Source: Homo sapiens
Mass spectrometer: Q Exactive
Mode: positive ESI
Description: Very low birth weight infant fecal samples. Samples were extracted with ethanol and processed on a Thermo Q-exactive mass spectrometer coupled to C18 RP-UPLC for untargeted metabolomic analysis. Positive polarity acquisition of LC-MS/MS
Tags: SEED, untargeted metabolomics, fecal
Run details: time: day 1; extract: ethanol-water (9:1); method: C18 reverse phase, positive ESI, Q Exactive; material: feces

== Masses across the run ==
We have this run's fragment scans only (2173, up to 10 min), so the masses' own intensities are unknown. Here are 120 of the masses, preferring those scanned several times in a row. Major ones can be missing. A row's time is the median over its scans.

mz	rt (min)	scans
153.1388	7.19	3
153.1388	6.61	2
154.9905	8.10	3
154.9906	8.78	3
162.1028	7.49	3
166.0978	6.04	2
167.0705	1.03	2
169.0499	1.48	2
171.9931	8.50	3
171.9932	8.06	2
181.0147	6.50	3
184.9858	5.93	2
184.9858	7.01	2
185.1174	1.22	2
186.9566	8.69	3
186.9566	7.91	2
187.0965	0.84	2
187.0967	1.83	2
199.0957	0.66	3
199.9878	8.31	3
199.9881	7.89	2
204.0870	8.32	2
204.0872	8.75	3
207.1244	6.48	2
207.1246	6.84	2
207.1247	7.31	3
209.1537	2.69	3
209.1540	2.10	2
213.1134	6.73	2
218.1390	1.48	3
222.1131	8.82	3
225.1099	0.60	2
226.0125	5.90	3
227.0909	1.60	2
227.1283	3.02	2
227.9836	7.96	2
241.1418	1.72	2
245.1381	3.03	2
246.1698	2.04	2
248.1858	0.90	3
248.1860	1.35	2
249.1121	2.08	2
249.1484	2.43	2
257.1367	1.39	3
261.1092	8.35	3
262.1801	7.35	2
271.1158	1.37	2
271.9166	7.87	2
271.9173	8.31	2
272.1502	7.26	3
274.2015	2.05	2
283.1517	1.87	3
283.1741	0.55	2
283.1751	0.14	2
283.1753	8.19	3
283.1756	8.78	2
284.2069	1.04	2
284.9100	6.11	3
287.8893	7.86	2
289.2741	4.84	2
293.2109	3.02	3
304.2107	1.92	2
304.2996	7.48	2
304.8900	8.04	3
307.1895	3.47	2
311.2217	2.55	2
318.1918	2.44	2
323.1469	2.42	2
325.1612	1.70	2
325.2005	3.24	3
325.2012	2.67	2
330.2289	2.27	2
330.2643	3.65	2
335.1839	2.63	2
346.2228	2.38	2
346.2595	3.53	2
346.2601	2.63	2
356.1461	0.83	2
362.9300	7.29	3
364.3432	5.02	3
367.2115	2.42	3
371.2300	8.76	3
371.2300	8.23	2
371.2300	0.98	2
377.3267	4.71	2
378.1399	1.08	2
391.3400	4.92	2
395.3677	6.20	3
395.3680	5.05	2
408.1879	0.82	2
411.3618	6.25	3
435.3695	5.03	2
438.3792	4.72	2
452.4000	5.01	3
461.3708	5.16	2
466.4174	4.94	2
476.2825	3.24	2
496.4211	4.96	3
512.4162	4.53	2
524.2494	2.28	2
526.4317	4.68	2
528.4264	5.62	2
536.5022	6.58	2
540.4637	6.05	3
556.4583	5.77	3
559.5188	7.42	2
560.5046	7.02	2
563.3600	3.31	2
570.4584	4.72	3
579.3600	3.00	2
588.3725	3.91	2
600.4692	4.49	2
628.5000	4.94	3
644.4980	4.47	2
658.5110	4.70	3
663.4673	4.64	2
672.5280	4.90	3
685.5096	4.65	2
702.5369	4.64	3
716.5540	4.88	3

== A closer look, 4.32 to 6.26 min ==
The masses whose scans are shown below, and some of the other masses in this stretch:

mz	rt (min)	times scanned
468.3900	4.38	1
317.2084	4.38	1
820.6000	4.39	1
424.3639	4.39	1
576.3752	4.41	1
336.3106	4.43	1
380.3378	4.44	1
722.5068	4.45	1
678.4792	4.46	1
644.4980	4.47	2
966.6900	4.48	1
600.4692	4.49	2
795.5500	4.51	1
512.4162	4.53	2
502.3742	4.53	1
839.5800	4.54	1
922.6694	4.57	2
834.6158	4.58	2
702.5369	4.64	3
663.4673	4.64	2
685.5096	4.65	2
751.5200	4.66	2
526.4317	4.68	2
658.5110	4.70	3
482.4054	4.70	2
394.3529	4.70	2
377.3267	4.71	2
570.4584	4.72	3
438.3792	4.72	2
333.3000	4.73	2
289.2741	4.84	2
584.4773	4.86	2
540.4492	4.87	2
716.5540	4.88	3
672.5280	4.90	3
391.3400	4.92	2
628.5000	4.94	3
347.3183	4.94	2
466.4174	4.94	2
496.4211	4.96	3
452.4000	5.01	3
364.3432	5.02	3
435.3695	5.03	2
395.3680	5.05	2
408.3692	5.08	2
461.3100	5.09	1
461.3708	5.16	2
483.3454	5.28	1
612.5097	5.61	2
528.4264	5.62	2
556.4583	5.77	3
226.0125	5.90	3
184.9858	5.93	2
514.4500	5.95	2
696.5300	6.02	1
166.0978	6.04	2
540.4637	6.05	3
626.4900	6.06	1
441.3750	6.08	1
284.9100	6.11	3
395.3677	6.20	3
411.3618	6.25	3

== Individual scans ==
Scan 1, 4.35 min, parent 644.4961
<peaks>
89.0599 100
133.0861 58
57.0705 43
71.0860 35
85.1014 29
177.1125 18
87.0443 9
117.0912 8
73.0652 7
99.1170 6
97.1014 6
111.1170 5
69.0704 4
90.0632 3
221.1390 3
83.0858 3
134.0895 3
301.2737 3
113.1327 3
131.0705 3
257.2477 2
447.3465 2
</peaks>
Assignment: [M+NH4]+ of C32H66O11; a weak lead is CCCCCCCCCCCCOCCOCCOCCOCCOCCOCCOCCOCCOCCOCCO or something close to it. Likely class: Organooxygen compounds.
Assigned peaks:
  57.0705 C4H9+
  69.0704 C5H9+
  71.0860 C5H11+
  73.0652 C4H9O+
  85.1014 C6H13+
  87.0443 C4H7O2+
  89.0599 C4H9O2+
  97.1014 C7H13+
  99.1170 C7H15+
  111.1170 C8H15+
  117.0912 C6H13O2+
  133.0861 C6H13O3+
  177.1125 C8H17O4+

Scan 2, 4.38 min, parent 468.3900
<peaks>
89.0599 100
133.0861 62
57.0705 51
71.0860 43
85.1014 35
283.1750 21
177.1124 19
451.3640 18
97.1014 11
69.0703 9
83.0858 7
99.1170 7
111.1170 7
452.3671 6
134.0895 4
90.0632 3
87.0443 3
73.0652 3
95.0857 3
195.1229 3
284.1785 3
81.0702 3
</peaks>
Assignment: [M+NH4]+ of C24H50O7; a weak lead is Hexaethylene glycol monododecyl ether, CCCCCCCCCCCCOCCOCCOCCOCCOCCOCCO or something close to it.
Assigned peaks:
  57.0705 C4H9+
  69.0703 C5H9+
  71.0860 C5H11+
  83.0858 C6H11+
  85.1014 C6H13+
  97.1014 C7H13+
  99.1170 C7H15+
  111.1170 C8H15+
  283.1750 C12H27O7+
  451.3640 C24H51O7+ loss of NH3

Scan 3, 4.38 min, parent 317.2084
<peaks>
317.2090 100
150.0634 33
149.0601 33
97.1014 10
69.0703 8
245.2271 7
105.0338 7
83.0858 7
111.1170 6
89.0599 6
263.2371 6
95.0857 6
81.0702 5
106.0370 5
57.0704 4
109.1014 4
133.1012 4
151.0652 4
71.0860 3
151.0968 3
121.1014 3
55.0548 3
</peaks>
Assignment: Ion formula probably C18H30NaO3+. This ion alone may not settle the call.
Assigned peaks:
  55.0548 C4H7+
  57.0704 C4H9+
  69.0703 C5H9+
  71.0860 C5H11+
  81.0702 C6H9+
  83.0858 C6H11+
  95.0857 C7H11+
  97.1014 C7H13+
  105.0338 C7H5O+
  109.1014 C8H13+
  111.1170 C8H15+
  121.1014 C9H13+
  133.1012 C10H13+
  149.0601 C9H9O2+
  317.2090 precursor

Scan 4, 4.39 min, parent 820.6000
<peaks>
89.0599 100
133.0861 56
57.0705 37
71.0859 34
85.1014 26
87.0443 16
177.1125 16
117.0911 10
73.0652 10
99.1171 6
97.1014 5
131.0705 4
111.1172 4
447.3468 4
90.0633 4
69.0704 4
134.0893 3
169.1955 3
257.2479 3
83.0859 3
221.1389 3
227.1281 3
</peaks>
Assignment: Ion C40H86NO15+, likely [M+NH4]+ of C40H82O15; structure open.
Assigned peaks:
  57.0705 C4H9+
  71.0859 C5H11+
  73.0652 C4H9O+
  85.1014 C6H13+
  87.0443 C4H7O2+
  89.0599 C4H9O2+
  97.1014 C7H13+
  99.1171 C7H15+
  117.0911 C6H13O2+
  133.0861 C6H13O3+
  177.1125 C8H17O4+
Possible structures for C40H82O15 [M+NH4]+ (probability):
  CCCCCCCCCCCCOCCOCCOCCOCCOCCOCCOCCOCCOCCOCCOCCOCCOCCOCCO 0.42
  none of these 0.58

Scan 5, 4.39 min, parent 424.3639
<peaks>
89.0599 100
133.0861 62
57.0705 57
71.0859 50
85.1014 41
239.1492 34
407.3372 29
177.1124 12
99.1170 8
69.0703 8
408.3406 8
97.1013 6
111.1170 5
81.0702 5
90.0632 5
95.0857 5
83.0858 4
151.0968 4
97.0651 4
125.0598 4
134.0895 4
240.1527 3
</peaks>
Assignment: [M+NH4]+ of C22H46O6; a weak lead is Laureth-5, CCCCCCCCCCCCOCCOCCOCCOCCOCCO or something close to it. Likely class: Organooxygen compounds.
Assigned peaks:
  57.0705 C4H9+
  69.0703 C5H9+
  71.0859 C5H11+
  81.0702 C6H9+
  83.0858 C6H11+
  85.1014 C6H13+
  95.0857 C7H11+
  97.0651 C6H9O+
  97.1013 C7H13+
  99.1170 C7H15+
  111.1170 C8H15+
  125.0598 C7H9O2+
  151.0968 C6H15O4+
  239.1492 C10H23O6+
  407.3372 C22H47O6+ loss of NH3

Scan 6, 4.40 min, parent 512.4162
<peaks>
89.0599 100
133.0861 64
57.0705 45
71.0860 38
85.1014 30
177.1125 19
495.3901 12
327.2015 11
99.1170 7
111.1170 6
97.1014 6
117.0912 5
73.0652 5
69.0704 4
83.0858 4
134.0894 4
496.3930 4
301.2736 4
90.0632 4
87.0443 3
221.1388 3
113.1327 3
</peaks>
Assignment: [M+NH4]+ of C26H54O8; a weak lead is Dodecylheptaglycol, CCCCCCCCCCCCOCCOCCOCCOCCOCCOCCOCCO or something close to it. Likely class: Organooxygen compounds.
Assigned peaks:
  57.0705 C4H9+
  69.0704 C5H9+
  71.0860 C5H11+
  73.0652 C4H9O+
  83.0858 C6H11+
  85.1014 C6H13+
  89.0599 C4H9O2+
  97.1014 C7H13+
  99.1170 C7H15+
  111.1170 C8H15+
  117.0912 C6H13O2+
  133.0861 C6H13O3+
  177.1125 C8H17O4+
  327.2015 C14H31O8+
  495.3901 C26H55O8+ loss of NH3

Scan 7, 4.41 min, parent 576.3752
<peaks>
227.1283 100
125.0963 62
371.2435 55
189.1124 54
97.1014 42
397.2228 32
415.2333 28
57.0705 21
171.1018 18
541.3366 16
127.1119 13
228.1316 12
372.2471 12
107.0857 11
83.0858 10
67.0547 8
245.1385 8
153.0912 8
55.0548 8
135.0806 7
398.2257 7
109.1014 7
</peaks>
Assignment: Ion formula probably C29H54NO10+.
Assigned peaks:
  55.0548 C4H7+
  57.0705 C4H9+
  67.0547 C5H7+
  83.0858 C6H11+
  97.1014 C7H13+
  107.0857 C8H11+
  109.1014 C8H13+
  125.0963 C8H13O+
  127.1119 C8H15O+
  135.0806 C9H11O+
  153.0912 C9H13O2+
  171.1018 C9H15O3+
  189.1124 C9H17O4+
  227.1283 C12H19O4+
  245.1385 C12H21O5+
  371.2435 C20H35O6+
  415.2333 C21H35O8+
  541.3366 C29H49O9+ loss of H2O + NH3

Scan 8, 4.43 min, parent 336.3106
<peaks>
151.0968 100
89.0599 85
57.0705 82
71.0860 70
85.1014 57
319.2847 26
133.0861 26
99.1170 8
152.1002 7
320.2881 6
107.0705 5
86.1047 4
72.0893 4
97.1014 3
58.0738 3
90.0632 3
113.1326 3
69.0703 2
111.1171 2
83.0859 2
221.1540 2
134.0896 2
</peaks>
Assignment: Likely Triethylene Glycol Monododecyl Ether, CCCCCCCCCCCCOCCOCCOCCO or a close isomer (C18H38O4, [M+NH4]+). Likely class: Organooxygen compounds.
Assigned peaks:
  57.0705 C4H9+
  71.0860 C5H11+
  85.1014 C6H13+
  99.1170 C7H15+
  107.0705 C4H11O3+
  151.0968 C6H15O4+
  319.2847 C18H39O4+ loss of NH3

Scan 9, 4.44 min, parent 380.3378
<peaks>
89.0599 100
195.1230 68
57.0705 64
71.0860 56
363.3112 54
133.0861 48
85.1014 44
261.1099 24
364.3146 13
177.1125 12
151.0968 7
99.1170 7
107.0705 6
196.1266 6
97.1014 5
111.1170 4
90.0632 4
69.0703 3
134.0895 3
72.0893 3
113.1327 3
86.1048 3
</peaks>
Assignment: Likely 3,6,9,12-Tetraoxatetracosan-1-ol, CCCCCCCCCCCCOCCOCCOCCOCCO or a close isomer (C20H42O5, [M+NH4]+).
Assigned peaks:
  57.0705 C4H9+
  71.0860 C5H11+
  85.1014 C6H13+
  97.1014 C7H13+
  99.1170 C7H15+
  107.0705 C4H11O3+
  111.1170 C8H15+
  151.0968 C6H15O4+
  195.1230 C8H19O5+
  363.3112 C20H43O5+ loss of NH3

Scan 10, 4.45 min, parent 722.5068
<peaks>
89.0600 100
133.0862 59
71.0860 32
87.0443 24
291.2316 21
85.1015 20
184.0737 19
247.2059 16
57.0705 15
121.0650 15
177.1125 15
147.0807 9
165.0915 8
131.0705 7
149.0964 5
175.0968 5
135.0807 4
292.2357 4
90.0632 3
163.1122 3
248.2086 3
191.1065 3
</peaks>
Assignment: [M+NH4]+ of C37H68O12; a weak lead is CCCCCCCCCc1ccc(OCCOCCOCCOCCOCCOCCOCCOCCOCCOCCOCCO)cc1 or something close to it.
Assigned peaks:
  57.0705 C4H9+
  71.0860 C5H11+
  85.1015 C6H13+
  87.0443 C4H7O2+
  89.0600 C4H9O2+
  121.0650 C8H9O+
  131.0705 C6H11O3+
  133.0862 C6H13O3+
  147.0807 C10H11O+
  149.0964 C10H13O+
  165.0915 C10H13O2+
  175.0968 C8H15O4+
  177.1125 C8H17O4+
  247.2059 C17H27O+
  291.2316 C19H31O2+
Possible structures for C37H68O12 [M+NH4]+ (probability):
  CCCCCCCCCc1ccc(OCCOCCOCCOCCOCCOCCOCCOCCOCCOCCOCCO)cc1 0.37
  CCCCCCC(C)(C)c1ccc(OCCOCCOCCOCCOCCOCCOCCOCCOCCOCCOCCO)cc1 0.11
  CCC(C)CCC(CC)c1ccc(OCCOCCOCCOCCOCCOCCOCCOCCOCCOCCOCCO)cc1 0.06
  none of these 0.46

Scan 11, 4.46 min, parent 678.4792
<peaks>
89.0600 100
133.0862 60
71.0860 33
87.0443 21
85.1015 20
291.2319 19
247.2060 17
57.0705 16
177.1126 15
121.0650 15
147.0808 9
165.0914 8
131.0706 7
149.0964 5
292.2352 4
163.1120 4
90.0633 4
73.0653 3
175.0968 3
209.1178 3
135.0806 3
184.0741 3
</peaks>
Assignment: [M+NH4]+ of C35H64O11; a weak lead is CCCCCCCCCc1ccc(OCCOCCOCCOCCOCCOCCOCCOCCOCCOCCO)cc1 or something close to it.
Assigned peaks:
  57.0705 C4H9+
  71.0860 C5H11+
  85.1015 C6H13+
  87.0443 C4H7O2+
  89.0600 C4H9O2+
  121.0650 C8H9O+
  131.0706 C6H11O3+
  133.0862 C6H13O3+
  147.0808 C10H11O+
  149.0964 C10H13O+
  165.0914 C10H13O2+
  177.1126 C8H17O4+
  247.2060 C17H27O+
  291.2319 C19H31O2+
Possible structures for C35H64O11 [M+NH4]+ (probability):
  CCCCCCCCCc1ccc(OCCOCCOCCOCCOCCOCCOCCOCCOCCOCCO)cc1 0.18
  CCCCCCC(C)(C)c1ccc(OCCOCCOCCOCCOCCOCCOCCOCCOCCOCCO)cc1 0.14
  CC(C)CC(C)CC(C)c1ccc(OCCOCCOCCOCCOCCOCCOCCOCCOCCOCCO)cc1 0.06
  none of these 0.62

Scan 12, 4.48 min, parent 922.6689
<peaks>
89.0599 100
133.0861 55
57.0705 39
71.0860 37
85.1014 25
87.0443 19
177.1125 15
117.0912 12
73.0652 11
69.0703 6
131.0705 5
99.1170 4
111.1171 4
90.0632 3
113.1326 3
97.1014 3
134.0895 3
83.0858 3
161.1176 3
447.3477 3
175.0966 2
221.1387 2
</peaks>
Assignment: [M+NH4]+ of C45H92O17; a weak lead is CCCCCCCCCCCCCOCCOCCOCCOCCOCCOCCOCCOCCOCCOCCOCCOCCOCCOCCOCCOCCO or something close to it.
Assigned peaks:
  57.0705 C4H9+
  69.0703 C5H9+
  71.0860 C5H11+
  73.0652 C4H9O+
  85.1014 C6H13+
  87.0443 C4H7O2+
  89.0599 C4H9O2+
  99.1170 C7H15+
  117.0912 C6H13O2+
  131.0705 C6H11O3+
  133.0861 C6H13O3+
  177.1125 C8H17O4+
Possible structures for C45H92O17 [M+NH4]+ (probability):
  CCCCCCCCCCCCCOCCOCCOCCOCCOCCOCCOCCOCCOCCOCCOCCOCCOCCOCCOCCOCCO 0.33
  CC(C)CCCCCCCCCCOCCOCCOCCOCCOCCOCCOCCOCCOCCOCCOCCOCCOCCOCCOCCOCCO 0.09
  none of these 0.58

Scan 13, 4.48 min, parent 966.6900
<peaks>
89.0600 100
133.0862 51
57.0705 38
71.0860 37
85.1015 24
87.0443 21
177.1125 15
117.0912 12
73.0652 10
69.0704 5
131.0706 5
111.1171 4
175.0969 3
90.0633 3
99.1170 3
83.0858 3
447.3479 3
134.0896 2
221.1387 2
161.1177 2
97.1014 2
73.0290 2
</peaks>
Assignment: [M+NH4]+ of C47H96O18; a weak lead is CCCCCCCCCCCCCOCCOCCOCCOCCOCCOCCOCCOCCOCCOCCOCCOCCOCCOCCOCCOCCOCCO or something close to it.
Assigned peaks:
  57.0705 C4H9+
  69.0704 C5H9+
  71.0860 C5H11+
  73.0652 C4H9O+
  85.1015 C6H13+
  87.0443 C4H7O2+
  89.0600 C4H9O2+
  117.0912 C6H13O2+
  131.0706 C6H11O3+
  133.0862 C6H13O3+
  177.1125 C8H17O4+
Possible structures for C47H96O18 [M+NH4]+ (probability):
  CCCCCCCCCCCCCOCCOCCOCCOCCOCCOCCOCCOCCOCCOCCOCCOCCOCCOCCOCCOCCOCCO 0.28
  CC(C)CCCCCCCCCCOCCOCCOCCOCCOCCOCCOCCOCCOCCOCCOCCOCCOCCOCCOCCOCCOCCO 0.15
  none of these 0.57

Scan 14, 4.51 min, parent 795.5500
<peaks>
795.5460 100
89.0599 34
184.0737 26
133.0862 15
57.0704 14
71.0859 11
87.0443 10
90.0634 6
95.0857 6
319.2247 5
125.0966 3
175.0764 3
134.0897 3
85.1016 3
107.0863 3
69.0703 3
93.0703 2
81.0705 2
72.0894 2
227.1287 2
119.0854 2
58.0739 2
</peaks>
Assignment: By mass alone: 125.0966 C8H13O+, 119.0854 C9H11+, 107.0863 C8H11+, 95.0857 C7H11+, 93.0703 C7H9+, 89.0599 C4H9O2+, 87.0443 C4H7O2+, 85.1016 C6H13+, 81.0705 C6H9+, 71.0859 C5H11+, 69.0703 C5H9+, 57.0704 C4H9+. Possible markers: 89.0599 (polyethylene glycol unit). Formula: undetermined. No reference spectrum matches.

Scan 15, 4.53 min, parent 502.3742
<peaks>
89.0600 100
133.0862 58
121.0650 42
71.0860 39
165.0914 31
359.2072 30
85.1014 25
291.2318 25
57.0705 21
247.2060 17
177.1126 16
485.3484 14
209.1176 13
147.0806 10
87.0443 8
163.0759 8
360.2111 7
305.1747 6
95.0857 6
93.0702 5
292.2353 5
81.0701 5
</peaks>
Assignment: Ion C27H52NO7+, likely [M+NH4]+ of C27H48O7; structure open. Likely class: Benzene and substituted derivatives.
Assigned peaks:
  57.0705 C4H9+
  71.0860 C5H11+
  81.0701 C6H9+
  85.1014 C6H13+
  87.0443 C4H7O2+
  93.0702 C7H9+
  95.0857 C7H11+
  121.0650 C8H9O+
  147.0806 C10H11O+
  163.0759 C10H11O2+
  165.0914 C10H13O2+
  209.1176 C12H17O3+
  247.2060 C17H27O+
  359.2072 C18H31O7+
  485.3484 C27H49O7+ loss of NH3
Possible structures for C27H48O7 [M+NH4]+ (probability):
  CCCCCCC(C)(C)c1ccc(OCCOCCOCCOCCOCCOCCO)cc1 0.21
  CCCCCCCCCc1ccc(OCCOCCOCCOCCOCCOCCO)cc1 0.14
  none of these 0.65

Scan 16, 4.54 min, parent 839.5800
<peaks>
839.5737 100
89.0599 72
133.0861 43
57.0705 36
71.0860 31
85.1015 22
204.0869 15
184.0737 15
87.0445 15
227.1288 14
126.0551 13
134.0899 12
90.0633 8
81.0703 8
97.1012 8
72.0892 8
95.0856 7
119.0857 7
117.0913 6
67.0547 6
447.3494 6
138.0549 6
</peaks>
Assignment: By mass alone: 119.0857 C9H11+, 117.0913 C6H13O2+, 97.1012 C7H13+, 95.0856 C7H11+, 89.0599 C4H9O2+, 87.0445 C4H7O2+, 85.1015 C6H13+, 81.0703 C6H9+, 71.0860 C5H11+, 67.0547 C5H7+, 57.0705 C4H9+. Possible markers: 89.0599 (polyethylene glycol unit). Formula: undetermined. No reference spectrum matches.

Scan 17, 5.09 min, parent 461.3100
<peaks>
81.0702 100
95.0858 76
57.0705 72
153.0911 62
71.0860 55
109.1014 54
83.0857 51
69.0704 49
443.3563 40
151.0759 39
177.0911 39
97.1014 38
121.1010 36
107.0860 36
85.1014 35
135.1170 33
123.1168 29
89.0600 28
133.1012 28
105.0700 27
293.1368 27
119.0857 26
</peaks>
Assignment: By mass alone: 135.1170 C10H15+, 133.1012 C10H13+, 123.1168 C9H15+, 121.1010 C9H13+, 119.0857 C9H11+, 109.1014 C8H13+, 107.0860 C8H11+, 105.0700 C8H9+, 97.1014 C7H13+, 95.0858 C7H11+, 89.0600 C4H9O2+, 85.1014 C6H13+, 83.0857 C6H11+, 81.0702 C6H9+, 71.0860 C5H11+, 69.0704 C5H9+, 57.0705 C4H9+. Possible markers: 89.0600 (polyethylene glycol unit). Tentative formulas, best first: C24H45O8+ 0.34. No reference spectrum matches.

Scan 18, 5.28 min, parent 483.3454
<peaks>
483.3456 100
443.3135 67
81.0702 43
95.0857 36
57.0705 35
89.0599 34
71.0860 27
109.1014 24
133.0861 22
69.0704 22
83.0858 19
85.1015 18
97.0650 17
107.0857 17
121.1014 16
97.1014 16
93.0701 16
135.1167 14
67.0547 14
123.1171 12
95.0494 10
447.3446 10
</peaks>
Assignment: Ion formula probably C29H48NaO4+. This ion alone may not settle the call.
Assigned peaks:
  57.0705 C4H9+
  67.0547 C5H7+
  69.0704 C5H9+
  71.0860 C5H11+
  81.0702 C6H9+
  83.0858 C6H11+
  85.1015 C6H13+
  93.0701 C7H9+
  95.0494 C6H7O+
  95.0857 C7H11+
  97.0650 C6H9O+
  97.1014 C7H13+
  107.0857 C8H11+
  109.1014 C8H13+
  121.1014 C9H13+
  123.1171 C9H15+
  135.1167 C10H15+
  443.3135 C26H44NaO4+ loss of C3H4
  483.3456 precursor

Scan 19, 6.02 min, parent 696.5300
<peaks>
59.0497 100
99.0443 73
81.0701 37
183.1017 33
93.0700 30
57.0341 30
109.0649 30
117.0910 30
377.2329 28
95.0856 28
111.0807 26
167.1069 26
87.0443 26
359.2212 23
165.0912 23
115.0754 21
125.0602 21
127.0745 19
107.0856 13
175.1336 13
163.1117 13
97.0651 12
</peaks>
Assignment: By mass alone: 125.0602 C7H9O2+, 111.0807 C7H11O+, 107.0856 C8H11+, 99.0443 C5H7O2+, 97.0651 C6H9O+, 95.0856 C7H11+, 93.0700 C7H9+, 87.0443 C4H7O2+, 81.0701 C6H9+, 59.0497 C3H7O+, 57.0341 C3H5O+. Formula: undetermined. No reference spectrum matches.

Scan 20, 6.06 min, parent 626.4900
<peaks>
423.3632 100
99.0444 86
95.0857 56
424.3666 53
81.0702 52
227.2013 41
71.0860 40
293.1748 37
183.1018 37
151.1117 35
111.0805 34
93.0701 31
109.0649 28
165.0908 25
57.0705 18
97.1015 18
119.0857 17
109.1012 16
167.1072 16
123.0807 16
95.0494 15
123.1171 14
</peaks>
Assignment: By mass alone: 123.1171 C9H15+, 119.0857 C9H11+, 109.1012 C8H13+, 99.0444 C5H7O2+, 97.1015 C7H13+, 95.0857 C7H11+, 95.0494 C6H7O+, 93.0701 C7H9+, 81.0702 C6H9+, 71.0860 C5H11+, 57.0705 C4H9+. Tentative formulas, best first: C38H64N3O4+ 0.17. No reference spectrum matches.

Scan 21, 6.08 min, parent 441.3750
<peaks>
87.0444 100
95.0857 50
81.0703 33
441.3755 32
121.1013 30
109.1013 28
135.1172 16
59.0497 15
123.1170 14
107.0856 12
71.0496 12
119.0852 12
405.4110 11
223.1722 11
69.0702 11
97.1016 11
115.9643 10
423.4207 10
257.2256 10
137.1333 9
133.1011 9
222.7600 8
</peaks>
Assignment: Ion C30H49O2+, likely [M+H]+ of C30H48O2; structure open. Likely class: Prenol lipids.
Assigned peaks:
  59.0497 C3H7O+
  69.0702 C5H9+
  71.0496 C4H7O+
  81.0703 C6H9+
  87.0444 C4H7O2+
  95.0857 C7H11+
  97.1016 C7H13+
  107.0856 C8H11+
  109.1013 C8H13+
  119.0852 C9H11+
  121.1013 C9H13+
  123.1170 C9H15+
  133.1011 C10H13+
  135.1172 C10H15+
  137.1333 C10H17+
  257.2256 C19H29+
  441.3755 precursor

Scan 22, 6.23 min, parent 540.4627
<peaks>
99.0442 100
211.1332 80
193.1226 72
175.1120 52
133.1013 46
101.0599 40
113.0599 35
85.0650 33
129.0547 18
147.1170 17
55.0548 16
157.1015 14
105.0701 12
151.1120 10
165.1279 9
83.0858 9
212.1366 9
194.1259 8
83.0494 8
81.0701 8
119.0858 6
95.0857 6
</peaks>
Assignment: Ion formula probably C32H62NO5+.
Assigned peaks:
  55.0548 C4H7+
  81.0701 C6H9+
  83.0494 C5H7O+
  83.0858 C6H11+
  85.0650 C5H9O+
  95.0857 C7H11+
  99.0442 C5H7O2+
  101.0599 C5H9O2+
  105.0701 C8H9+
  113.0599 C6H9O2+
  119.0858 C9H11+
  129.0547 C6H9O3+
  133.1013 C10H13+
  147.1170 C11H15+
  151.1120 C10H15O+
  157.1015 C12H13+
  165.1279 C11H17O+
  175.1120 C12H15O+
  193.1226 C12H17O2+
  211.1332 C12H19O3+

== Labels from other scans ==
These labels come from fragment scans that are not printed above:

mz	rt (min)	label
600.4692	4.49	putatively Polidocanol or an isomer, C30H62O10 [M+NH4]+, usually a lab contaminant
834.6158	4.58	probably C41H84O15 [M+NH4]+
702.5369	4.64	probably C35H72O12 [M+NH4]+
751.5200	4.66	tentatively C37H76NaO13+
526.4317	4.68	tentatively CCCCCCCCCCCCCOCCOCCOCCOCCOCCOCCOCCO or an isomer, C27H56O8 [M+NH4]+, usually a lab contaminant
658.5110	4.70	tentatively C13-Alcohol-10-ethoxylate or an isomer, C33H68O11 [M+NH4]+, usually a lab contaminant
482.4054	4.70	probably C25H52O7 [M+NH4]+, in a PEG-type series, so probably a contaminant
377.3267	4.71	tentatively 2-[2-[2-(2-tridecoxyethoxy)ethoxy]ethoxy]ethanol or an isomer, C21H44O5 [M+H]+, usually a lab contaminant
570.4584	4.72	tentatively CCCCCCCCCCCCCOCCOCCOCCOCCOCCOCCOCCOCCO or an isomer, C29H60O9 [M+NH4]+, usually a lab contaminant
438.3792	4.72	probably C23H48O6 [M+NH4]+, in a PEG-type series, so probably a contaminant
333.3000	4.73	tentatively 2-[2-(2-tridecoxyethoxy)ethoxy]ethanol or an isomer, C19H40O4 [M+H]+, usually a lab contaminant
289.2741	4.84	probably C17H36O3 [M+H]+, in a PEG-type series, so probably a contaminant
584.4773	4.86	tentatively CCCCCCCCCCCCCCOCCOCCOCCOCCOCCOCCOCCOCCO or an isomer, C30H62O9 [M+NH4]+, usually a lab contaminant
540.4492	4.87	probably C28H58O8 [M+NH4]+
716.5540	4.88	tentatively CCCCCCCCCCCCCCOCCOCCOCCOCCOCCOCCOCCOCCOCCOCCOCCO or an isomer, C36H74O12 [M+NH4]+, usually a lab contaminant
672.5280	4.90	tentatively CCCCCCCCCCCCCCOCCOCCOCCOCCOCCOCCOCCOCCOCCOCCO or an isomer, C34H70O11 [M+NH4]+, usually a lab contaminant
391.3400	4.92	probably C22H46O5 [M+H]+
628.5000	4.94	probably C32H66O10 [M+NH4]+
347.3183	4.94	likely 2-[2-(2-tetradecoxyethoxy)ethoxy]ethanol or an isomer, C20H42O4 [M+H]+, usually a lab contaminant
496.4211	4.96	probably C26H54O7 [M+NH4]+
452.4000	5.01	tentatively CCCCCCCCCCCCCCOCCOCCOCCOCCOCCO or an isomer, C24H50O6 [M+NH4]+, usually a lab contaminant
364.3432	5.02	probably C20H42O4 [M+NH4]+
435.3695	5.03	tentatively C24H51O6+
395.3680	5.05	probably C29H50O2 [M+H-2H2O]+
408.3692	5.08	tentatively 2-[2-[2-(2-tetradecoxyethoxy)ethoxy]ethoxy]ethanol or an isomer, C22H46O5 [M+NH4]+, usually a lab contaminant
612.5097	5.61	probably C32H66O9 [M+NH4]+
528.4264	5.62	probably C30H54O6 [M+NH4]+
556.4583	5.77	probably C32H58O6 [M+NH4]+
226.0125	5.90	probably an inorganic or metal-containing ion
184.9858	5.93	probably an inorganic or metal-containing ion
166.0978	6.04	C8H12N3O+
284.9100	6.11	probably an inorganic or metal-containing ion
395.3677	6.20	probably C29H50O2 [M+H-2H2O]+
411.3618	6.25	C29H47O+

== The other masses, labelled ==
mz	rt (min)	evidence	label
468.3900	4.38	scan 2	tentatively Hexaethylene glycol monododecyl ether or an isomer, C24H50O7 [M+NH4]+, usually a lab contaminant
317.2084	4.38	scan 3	tentatively C18H30NaO3+
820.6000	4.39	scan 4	probably C40H82O15 [M+NH4]+
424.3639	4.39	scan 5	tentatively Laureth-5 or an isomer, C22H46O6 [M+NH4]+, usually a lab contaminant
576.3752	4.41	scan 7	tentatively C29H54NO10+
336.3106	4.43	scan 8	likely Triethylene Glycol Monododecyl Ether or an isomer, C18H38O4 [M+NH4]+, usually a lab contaminant
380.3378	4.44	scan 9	likely 3,6,9,12-Tetraoxatetracosan-1-ol or an isomer, C20H42O5 [M+NH4]+, usually a lab contaminant
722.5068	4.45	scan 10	tentatively CCCCCCCCCc1ccc(OCCOCCOCCOCCOCCOCCOCCOCCOCCOCCOCCO)cc1 or an isomer, C37H68O12 [M+NH4]+, usually a lab contaminant
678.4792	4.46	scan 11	tentatively CCCCCCCCCc1ccc(OCCOCCOCCOCCOCCOCCOCCOCCOCCOCCO)cc1 or an isomer, C35H64O11 [M+NH4]+, usually a lab contaminant
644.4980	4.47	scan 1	tentatively CCCCCCCCCCCCOCCOCCOCCOCCOCCOCCOCCOCCOCCOCCO or an isomer, C32H66O11 [M+NH4]+, usually a lab contaminant
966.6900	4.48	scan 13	tentatively CCCCCCCCCCCCCOCCOCCOCCOCCOCCOCCOCCOCCOCCOCCOCCOCCOCCOCCOCCOCCOCCO or an isomer, C47H96O18 [M+NH4]+, usually a lab contaminant
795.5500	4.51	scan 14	unlabelled
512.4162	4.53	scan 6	tentatively Dodecylheptaglycol or an isomer, C26H54O8 [M+NH4]+, usually a lab contaminant
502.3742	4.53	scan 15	probably C27H48O7 [M+NH4]+
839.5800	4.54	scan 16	unlabelled
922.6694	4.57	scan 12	tentatively CCCCCCCCCCCCCOCCOCCOCCOCCOCCOCCOCCOCCOCCOCCOCCOCCOCCOCCOCCOCCO or an isomer, C45H92O17 [M+NH4]+, usually a lab contaminant
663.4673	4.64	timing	probably [M+Na]+ of the molecule that gives 658.5110 (tentatively C13-Alcohol-10-ethoxylate or an isomer), usually a lab contaminant
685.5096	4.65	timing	probably [M+H]+ of the molecule that gives 702.5369 (C35H72O12)
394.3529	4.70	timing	probably [M+NH4]+ of the molecule that gives 377.3267 (C21H44O5), usually a lab contaminant
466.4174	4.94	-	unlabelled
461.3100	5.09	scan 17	unlabelled
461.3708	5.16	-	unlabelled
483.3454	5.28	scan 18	tentatively C29H48NaO4+
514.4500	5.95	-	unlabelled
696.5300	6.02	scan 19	unlabelled
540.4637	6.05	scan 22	tentatively C32H62NO5+
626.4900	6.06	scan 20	unlabelled
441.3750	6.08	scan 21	probably C30H48O2 [M+H]+

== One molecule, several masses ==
- At 4.64 min, 2 masses probably come from one molecule, C35H72O12: 702.5369 [M+NH4]+ and 685.5096 [M+H]+.
- At 4.70 min, 2 masses probably come from one molecule, tentatively C13-Alcohol-10-ethoxylate or an isomer (C33H68O11), usually a lab contaminant: 658.5110 [M+NH4]+ and 663.4673 [M+Na]+.
- At 4.71 min, 2 masses probably come from one molecule, tentatively 2-[2-[2-(2-tridecoxyethoxy)ethoxy]ethoxy]ethanol or an isomer (C21H44O5), usually a lab contaminant: 377.3267 [M+H]+ and 394.3529 [M+NH4]+.